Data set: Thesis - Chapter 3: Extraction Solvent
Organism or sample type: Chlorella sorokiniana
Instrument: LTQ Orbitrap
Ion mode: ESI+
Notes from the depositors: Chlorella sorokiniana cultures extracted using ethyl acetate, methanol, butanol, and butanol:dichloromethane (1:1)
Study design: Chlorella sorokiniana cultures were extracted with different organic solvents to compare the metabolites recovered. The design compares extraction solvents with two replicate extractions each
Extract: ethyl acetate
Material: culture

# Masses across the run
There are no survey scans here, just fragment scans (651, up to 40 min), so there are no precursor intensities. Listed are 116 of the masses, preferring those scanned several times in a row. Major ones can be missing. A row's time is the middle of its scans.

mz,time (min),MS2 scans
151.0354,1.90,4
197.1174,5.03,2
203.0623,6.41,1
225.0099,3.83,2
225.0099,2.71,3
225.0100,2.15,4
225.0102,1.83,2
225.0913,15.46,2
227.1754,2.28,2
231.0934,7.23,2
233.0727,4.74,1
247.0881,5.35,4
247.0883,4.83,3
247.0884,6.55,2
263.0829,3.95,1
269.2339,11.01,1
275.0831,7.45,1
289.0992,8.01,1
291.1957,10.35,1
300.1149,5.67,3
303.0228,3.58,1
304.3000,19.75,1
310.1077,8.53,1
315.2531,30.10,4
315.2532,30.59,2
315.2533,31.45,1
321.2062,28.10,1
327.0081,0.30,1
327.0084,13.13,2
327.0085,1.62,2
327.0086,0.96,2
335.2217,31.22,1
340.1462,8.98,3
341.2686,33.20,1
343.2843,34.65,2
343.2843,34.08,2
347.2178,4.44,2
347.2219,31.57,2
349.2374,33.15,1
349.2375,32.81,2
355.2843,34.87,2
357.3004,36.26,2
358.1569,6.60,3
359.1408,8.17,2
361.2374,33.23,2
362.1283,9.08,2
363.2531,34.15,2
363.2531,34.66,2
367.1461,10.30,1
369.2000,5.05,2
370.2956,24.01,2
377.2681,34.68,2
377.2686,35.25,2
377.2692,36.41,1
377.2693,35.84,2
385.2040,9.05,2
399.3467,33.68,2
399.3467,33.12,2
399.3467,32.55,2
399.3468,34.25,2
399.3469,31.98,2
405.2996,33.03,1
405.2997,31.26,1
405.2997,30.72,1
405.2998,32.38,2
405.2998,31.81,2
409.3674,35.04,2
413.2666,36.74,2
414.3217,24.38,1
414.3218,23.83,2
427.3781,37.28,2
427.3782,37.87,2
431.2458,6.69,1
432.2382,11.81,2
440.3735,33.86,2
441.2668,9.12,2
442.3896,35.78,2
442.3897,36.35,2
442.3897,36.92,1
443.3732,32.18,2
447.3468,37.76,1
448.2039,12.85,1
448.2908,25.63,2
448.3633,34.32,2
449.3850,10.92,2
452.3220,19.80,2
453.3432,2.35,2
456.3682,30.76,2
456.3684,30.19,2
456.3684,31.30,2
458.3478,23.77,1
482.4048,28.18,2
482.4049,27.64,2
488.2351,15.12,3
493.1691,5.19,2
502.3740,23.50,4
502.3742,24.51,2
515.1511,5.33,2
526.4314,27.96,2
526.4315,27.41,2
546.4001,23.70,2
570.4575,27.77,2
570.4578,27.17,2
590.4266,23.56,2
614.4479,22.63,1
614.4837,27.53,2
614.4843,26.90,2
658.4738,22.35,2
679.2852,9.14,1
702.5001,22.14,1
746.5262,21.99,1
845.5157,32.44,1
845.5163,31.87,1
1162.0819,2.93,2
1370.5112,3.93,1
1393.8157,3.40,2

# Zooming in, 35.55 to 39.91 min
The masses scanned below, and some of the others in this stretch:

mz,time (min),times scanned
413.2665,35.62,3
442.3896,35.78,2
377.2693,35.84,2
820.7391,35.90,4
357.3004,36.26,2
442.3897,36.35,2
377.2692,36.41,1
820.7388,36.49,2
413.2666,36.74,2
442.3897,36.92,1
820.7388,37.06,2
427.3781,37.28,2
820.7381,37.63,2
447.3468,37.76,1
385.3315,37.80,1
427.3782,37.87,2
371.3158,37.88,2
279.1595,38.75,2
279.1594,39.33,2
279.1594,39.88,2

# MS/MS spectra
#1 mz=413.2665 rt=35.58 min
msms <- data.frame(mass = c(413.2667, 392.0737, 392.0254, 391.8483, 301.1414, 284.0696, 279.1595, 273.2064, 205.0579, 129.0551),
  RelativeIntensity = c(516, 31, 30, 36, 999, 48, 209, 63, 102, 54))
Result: Tentative composition C24H38NaO4+. Confidence 0.66.
Peaks: 413.2667: C24H38NaO4+ precursor | 301.1414: C16H22NaO4+ | 279.1595: C16H23O4+ | 273.2064: C15H29O4+ | 129.0551: C6H9O3+

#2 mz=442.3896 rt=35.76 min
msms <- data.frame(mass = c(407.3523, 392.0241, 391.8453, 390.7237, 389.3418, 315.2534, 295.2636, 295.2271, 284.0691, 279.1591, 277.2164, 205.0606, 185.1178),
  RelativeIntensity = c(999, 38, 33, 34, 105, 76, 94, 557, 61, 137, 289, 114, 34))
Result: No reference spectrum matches. Tentative formulas, best first: C26H52NO4+, score 0.31. Mass differences fit H2O + NH3 to 407.3523.

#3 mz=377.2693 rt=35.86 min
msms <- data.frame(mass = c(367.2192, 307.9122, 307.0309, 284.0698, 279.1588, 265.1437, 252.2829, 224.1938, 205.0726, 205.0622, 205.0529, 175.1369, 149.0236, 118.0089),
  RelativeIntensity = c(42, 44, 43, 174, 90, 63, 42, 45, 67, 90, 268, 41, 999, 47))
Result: Tentative composition C23H37O4+. A better scan would help confirm this. Confidence 0.53.
Peaks: 279.1588: C16H23O4+ | 265.1437: C15H21O4+

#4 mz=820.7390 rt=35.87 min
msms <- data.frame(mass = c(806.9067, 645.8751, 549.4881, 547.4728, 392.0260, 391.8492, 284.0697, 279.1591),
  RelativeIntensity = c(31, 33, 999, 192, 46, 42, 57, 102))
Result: Lipid: TG 48:2 (C51H94O6, [M+NH4]+).
Peaks: 549.4881: C35H65O4+ | 547.4728: C35H63O4+ | 279.1591: C16H23O4+

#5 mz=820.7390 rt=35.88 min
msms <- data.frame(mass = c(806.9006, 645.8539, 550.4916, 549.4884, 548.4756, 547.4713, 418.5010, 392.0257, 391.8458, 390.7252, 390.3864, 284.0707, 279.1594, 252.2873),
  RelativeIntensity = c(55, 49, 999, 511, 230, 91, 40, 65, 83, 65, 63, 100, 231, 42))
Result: [M+NH4]+ of TG 48:2, C51H94O6 (rule-based lipid annotation).
Peaks: 549.4884: C35H65O4+ | 547.4713: C35H63O4+ | 279.1594: C16H23O4+

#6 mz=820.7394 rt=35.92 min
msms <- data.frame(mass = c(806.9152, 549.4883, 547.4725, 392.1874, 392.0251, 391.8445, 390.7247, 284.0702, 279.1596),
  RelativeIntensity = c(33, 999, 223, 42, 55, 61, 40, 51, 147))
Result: triacylglycerol; TG 48:2; C51H94O6; [M+NH4]+.
Peaks: 549.4883: C35H65O4+ | 547.4725: C35H63O4+ | 279.1596: C16H23O4+

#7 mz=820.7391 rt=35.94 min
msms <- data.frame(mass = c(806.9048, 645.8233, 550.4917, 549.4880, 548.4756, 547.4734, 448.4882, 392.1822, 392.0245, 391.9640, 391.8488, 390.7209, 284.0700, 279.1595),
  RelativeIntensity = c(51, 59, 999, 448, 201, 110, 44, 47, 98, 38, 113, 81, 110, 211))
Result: [M+NH4]+ of TG 48:2, C51H94O6 (rule-based lipid annotation).
Peaks: 549.4880: C35H65O4+ | 547.4734: C35H63O4+ | 448.4882: C31H62N+ | 279.1595: C16H23O4+

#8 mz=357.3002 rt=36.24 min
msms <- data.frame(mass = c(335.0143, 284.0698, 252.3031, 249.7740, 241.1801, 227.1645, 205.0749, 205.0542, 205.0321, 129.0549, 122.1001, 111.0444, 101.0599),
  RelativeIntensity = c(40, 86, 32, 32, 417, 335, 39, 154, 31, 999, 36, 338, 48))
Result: C21H41O4+; most likely C21H40O4 as [M+H]+. No structure assigned. Confidence 0.98. Class: Fatty Acyls.
Peaks: 241.1801: C14H25O3+ | 227.1645: C13H23O3+ | 129.0549: C6H9O3+ | 111.0444: C6H7O2+ | 101.0599: C5H9O2+
Possible structures for C21H40O4 [M+H]+ (probability): 1-O-heptyl 6-O-octyl hexanedioate, CCCCCCCCOC(=O)CCCCC(=O)OCCCCCCC (0.29) | other (0.71)

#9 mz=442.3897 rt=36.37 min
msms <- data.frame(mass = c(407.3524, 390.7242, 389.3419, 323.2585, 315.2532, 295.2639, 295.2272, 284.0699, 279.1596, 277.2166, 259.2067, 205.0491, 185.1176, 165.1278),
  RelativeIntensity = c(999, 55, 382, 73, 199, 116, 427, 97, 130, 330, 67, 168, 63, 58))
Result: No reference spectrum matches. Tentative formulas, best first: C26H52NO4+, score 0.48. Mass differences fit H2O + NH3 to 407.3524. By mass alone: 165.1278 C11H17O+.

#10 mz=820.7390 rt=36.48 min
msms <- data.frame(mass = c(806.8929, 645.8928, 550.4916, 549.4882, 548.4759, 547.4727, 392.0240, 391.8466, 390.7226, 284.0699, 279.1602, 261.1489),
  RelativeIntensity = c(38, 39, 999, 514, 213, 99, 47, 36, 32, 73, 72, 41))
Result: Lipid: TG 48:2 (C51H94O6, [M+NH4]+).
Peaks: 549.4882: C35H65O4+ | 547.4727: C35H63O4+ | 261.1489: C16H21O3+

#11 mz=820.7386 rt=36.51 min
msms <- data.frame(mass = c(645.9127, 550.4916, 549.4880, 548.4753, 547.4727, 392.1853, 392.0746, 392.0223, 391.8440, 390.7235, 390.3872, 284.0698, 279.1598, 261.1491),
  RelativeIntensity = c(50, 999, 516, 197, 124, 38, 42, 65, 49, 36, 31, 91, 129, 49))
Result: [M+NH4]+ of TG 48:2, C51H94O6 (rule-based lipid annotation).
Peaks: 549.4880: C35H65O4+ | 547.4727: C35H63O4+ | 279.1598: C16H23O4+ | 261.1491: C16H21O3+

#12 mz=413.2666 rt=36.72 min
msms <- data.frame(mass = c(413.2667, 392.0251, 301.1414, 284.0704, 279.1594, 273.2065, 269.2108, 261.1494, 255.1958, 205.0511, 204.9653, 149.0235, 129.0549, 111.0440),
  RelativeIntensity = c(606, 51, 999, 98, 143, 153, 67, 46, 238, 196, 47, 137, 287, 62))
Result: Tentative composition C24H38NaO4+. Confidence 0.66.
Peaks: 413.2667: C24H38NaO4+ precursor | 301.1414: C16H22NaO4+ | 279.1594: C16H23O4+ | 273.2065: C15H29O4+ | 269.2108: C16H29O3+ | 261.1494: C16H21O3+ | 255.1958: C15H27O3+ | 129.0549: C6H9O3+ | 111.0440: C6H7O2+

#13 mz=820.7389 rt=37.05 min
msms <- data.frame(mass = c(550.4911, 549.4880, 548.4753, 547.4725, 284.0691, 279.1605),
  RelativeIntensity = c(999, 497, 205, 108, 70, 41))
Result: Lipid: TG 48:2 (C51H94O6, [M+NH4]+).
Peaks: 549.4880: C35H65O4+ | 547.4725: C35H63O4+

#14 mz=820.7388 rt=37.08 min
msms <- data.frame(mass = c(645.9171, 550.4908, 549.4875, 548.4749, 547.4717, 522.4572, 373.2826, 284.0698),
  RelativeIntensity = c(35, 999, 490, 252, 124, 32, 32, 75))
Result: Level 3: TG 48:2 | C51H94O6 | [M+NH4]+. Only the total of carbons and double bonds is known.
Peaks: 549.4875: C35H65O4+ | 547.4717: C35H63O4+

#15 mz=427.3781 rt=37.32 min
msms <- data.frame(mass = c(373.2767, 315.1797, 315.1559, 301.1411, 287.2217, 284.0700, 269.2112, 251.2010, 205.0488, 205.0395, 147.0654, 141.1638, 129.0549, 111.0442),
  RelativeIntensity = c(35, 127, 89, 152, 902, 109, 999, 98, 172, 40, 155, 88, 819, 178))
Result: C26H51O4+; most likely C26H50O4 as [M+H]+. No structure assigned. Confidence 0.98. Class: Fatty Acyls.
Peaks: 287.2217: C16H31O4+ | 269.2112: C16H29O3+ | 147.0654: C6H11O4+ | 141.1638: C10H21+ | 129.0549: C6H9O3+ | 111.0442: C6H7O2+
Possible structures for C26H50O4 [M+H]+ (probability): bis(8-methylnonyl) hexanedioate, CC(C)CCCCCCCOC(=O)CCCCC(=O)OCCCCCCCC(C)C (0.20) | didecyl hexanedioate, CCCCCCCCCCOC(=O)CCCCC(=O)OCCCCCCCCCC (0.04) | CC(C)CCCC(C)CCOC(=O)CCCCC(=O)OCCC(C)CCCC(C)C (in silico) (0.03) | other (0.73)

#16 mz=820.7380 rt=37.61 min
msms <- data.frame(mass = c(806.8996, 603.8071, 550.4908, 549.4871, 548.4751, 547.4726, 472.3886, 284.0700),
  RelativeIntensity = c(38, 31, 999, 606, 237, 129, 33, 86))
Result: triacylglycerol; TG 48:2; C51H94O6; [M+NH4]+. Only the total of carbons and double bonds is known.
Peaks: 549.4871: C35H65O4+ | 547.4726: C35H63O4+

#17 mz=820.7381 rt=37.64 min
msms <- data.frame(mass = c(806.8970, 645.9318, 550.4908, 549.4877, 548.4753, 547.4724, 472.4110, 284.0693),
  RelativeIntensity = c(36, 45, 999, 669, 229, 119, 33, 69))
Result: Level 3: TG 48:2 | C51H94O6 | [M+NH4]+.
Peaks: 549.4877: C35H65O4+ | 547.4724: C35H63O4+

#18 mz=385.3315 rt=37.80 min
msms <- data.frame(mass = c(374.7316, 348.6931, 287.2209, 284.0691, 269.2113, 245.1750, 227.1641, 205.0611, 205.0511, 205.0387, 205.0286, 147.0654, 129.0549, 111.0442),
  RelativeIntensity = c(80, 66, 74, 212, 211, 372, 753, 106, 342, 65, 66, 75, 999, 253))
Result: C23H45O4+; most likely C23H44O4 as [M+H]+. No structure assigned. Confidence 0.94. Class: Fatty Acyls.
Peaks: 287.2209: C16H31O4+ | 269.2113: C16H29O3+ | 245.1750: C13H25O4+ | 227.1641: C13H23O3+ | 147.0654: C6H11O4+ | 129.0549: C6H9O3+ | 111.0442: C6H7O2+
Possible structures for C23H44O4 [M+H]+ (probability): 6-O-decyl 1-O-heptyl hexanedioate, CCCCCCCCCCOC(=O)CCCCC(=O)OCCCCCCC (0.46) | other (0.54)

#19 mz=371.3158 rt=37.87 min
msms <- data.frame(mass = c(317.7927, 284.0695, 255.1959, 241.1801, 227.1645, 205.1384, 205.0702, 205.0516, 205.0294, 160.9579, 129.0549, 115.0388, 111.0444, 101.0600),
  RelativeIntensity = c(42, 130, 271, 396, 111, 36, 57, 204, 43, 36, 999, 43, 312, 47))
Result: C22H43O4+; most likely C22H42O4 as [M+H]+. No structure assigned. Confidence 0.97. Class: Fatty Acyls.
Peaks: 255.1959: C15H27O3+ | 241.1801: C14H25O3+ | 227.1645: C13H23O3+ | 129.0549: C6H9O3+ | 115.0388: C5H7O3+ | 111.0444: C6H7O2+ | 101.0600: C5H9O2+
Possible structures for C22H42O4 [M+H]+ (probability): Di(2-ethylhexyl) adipate, CCCCC(CC)COC(=O)CCCCC(=O)OCC(CC)CCCC (0.26) | Dioctyl adipate, CCCCCCCCOC(=O)CCCCC(=O)OCCCCCCCC (0.24) | 1-O-heptyl 6-O-nonyl hexanedioate, CCCCCCCCCOC(=O)CCCCC(=O)OCCCCCCC (0.10) | other (0.40)

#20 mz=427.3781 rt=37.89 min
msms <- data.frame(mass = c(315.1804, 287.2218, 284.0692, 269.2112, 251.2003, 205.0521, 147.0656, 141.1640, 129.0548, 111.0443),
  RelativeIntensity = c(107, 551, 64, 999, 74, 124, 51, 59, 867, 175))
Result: C26H51O4+; most likely C26H50O4 as [M+H]+. No structure assigned. Confidence 0.98. Class: Fatty Acyls.
Peaks: 287.2218: C16H31O4+ | 269.2112: C16H29O3+ | 147.0656: C6H11O4+ | 141.1640: C10H21+ | 129.0548: C6H9O3+ | 111.0443: C6H7O2+
Possible structures for C26H50O4 [M+H]+ (probability): bis(8-methylnonyl) hexanedioate, CC(C)CCCCCCCOC(=O)CCCCC(=O)OCCCCCCCC(C)C (0.20) | didecyl hexanedioate, CCCCCCCCCCOC(=O)CCCCC(=O)OCCCCCCCCCC (0.04) | CC(C)CCCC(C)CCOC(=O)CCCCC(=O)OCCC(C)CCCC(C)C (in silico) (0.03) | other (0.73)

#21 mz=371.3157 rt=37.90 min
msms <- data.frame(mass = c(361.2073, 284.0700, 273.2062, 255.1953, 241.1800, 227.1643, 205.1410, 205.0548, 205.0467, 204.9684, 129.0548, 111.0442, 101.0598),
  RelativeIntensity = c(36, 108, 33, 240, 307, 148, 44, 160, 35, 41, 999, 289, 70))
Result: C22H43O4+; most likely C22H42O4 as [M+H]+. No structure assigned. Confidence 0.97. Class: Fatty Acyls.
Peaks: 255.1953: C15H27O3+ | 241.1800: C14H25O3+ | 227.1643: C13H23O3+ | 129.0548: C6H9O3+ | 111.0442: C6H7O2+ | 101.0598: C5H9O2+
Possible structures for C22H42O4 [M+H]+ (probability): Di(2-ethylhexyl) adipate, CCCCC(CC)COC(=O)CCCCC(=O)OCC(CC)CCCC (0.26) | Dioctyl adipate, CCCCCCCCOC(=O)CCCCC(=O)OCCCCCCCC (0.24) | 1-O-heptyl 6-O-nonyl hexanedioate, CCCCCCCCCOC(=O)CCCCC(=O)OCCCCCCC (0.10) | other (0.40)

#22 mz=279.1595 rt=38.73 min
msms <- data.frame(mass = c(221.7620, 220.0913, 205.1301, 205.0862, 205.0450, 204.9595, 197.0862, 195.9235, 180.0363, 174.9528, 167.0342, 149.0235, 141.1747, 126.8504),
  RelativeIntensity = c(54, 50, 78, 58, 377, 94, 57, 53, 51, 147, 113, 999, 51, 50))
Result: Tentative composition C16H23O4+. Confidence 0.89. Class: Benzene and substituted derivatives.
Peaks: 205.0862: C12H13O3+ | 167.0342: C8H7O4+

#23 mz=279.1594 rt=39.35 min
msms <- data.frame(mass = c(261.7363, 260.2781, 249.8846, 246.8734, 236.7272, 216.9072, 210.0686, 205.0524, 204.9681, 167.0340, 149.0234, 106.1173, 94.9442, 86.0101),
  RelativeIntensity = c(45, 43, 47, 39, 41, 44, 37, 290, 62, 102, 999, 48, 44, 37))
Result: C16H23O4+; most likely C16H22O4 as [M+H]+. No structure assigned. Confidence 0.88. Class: Benzene and substituted derivatives. A better scan would help confirm this.
Peaks: 167.0340: C8H7O4+

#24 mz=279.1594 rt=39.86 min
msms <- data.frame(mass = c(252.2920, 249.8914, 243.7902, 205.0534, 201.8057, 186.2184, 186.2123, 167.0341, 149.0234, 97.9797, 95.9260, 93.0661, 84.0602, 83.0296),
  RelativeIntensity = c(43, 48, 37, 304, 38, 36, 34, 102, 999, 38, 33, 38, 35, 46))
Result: C16H23O4+; most likely C16H22O4 as [M+H]+. No structure assigned. A better scan would help confirm this. Confidence 0.92.
Peaks: 167.0341: C8H7O4+

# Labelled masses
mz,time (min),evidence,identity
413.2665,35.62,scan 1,tentatively C24H38NaO4+
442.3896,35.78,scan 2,unknown
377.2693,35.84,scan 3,tentatively C23H37O4+
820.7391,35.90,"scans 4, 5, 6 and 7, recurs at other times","TG 48:2, C51H94O6 [M+NH4]+ (perhaps background, or a peak's tail)"
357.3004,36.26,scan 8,probably C21H40O4 [M+H]+
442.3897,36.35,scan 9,unknown
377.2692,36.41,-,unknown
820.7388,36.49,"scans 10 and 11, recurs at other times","TG 48:2, C51H94O6 [M+NH4]+ (perhaps background, or a peak's tail)"
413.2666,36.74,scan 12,tentatively C24H38NaO4+
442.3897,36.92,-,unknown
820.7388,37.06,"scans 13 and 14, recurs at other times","TG 48:2, C51H94O6 [M+NH4]+ (perhaps background, or a peak's tail)"
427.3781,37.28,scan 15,probably C26H50O4 [M+H]+
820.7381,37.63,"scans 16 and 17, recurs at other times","TG 48:2, C51H94O6 [M+NH4]+ (perhaps background, or a peak's tail)"
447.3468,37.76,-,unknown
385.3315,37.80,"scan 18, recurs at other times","probably C23H44O4 [M+H]+ (perhaps background, or a peak's tail)"
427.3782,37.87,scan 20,probably C26H50O4 [M+H]+
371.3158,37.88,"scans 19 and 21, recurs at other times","probably C22H42O4 [M+H]+ (perhaps background, or a peak's tail)"
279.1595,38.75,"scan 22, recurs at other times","tentatively C16H23O4+ (perhaps background, or a peak's tail)"
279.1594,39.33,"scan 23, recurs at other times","probably C16H22O4 [M+H]+ (perhaps background, or a peak's tail)"
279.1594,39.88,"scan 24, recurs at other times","probably C16H22O4 [M+H]+ (perhaps background, or a peak's tail)"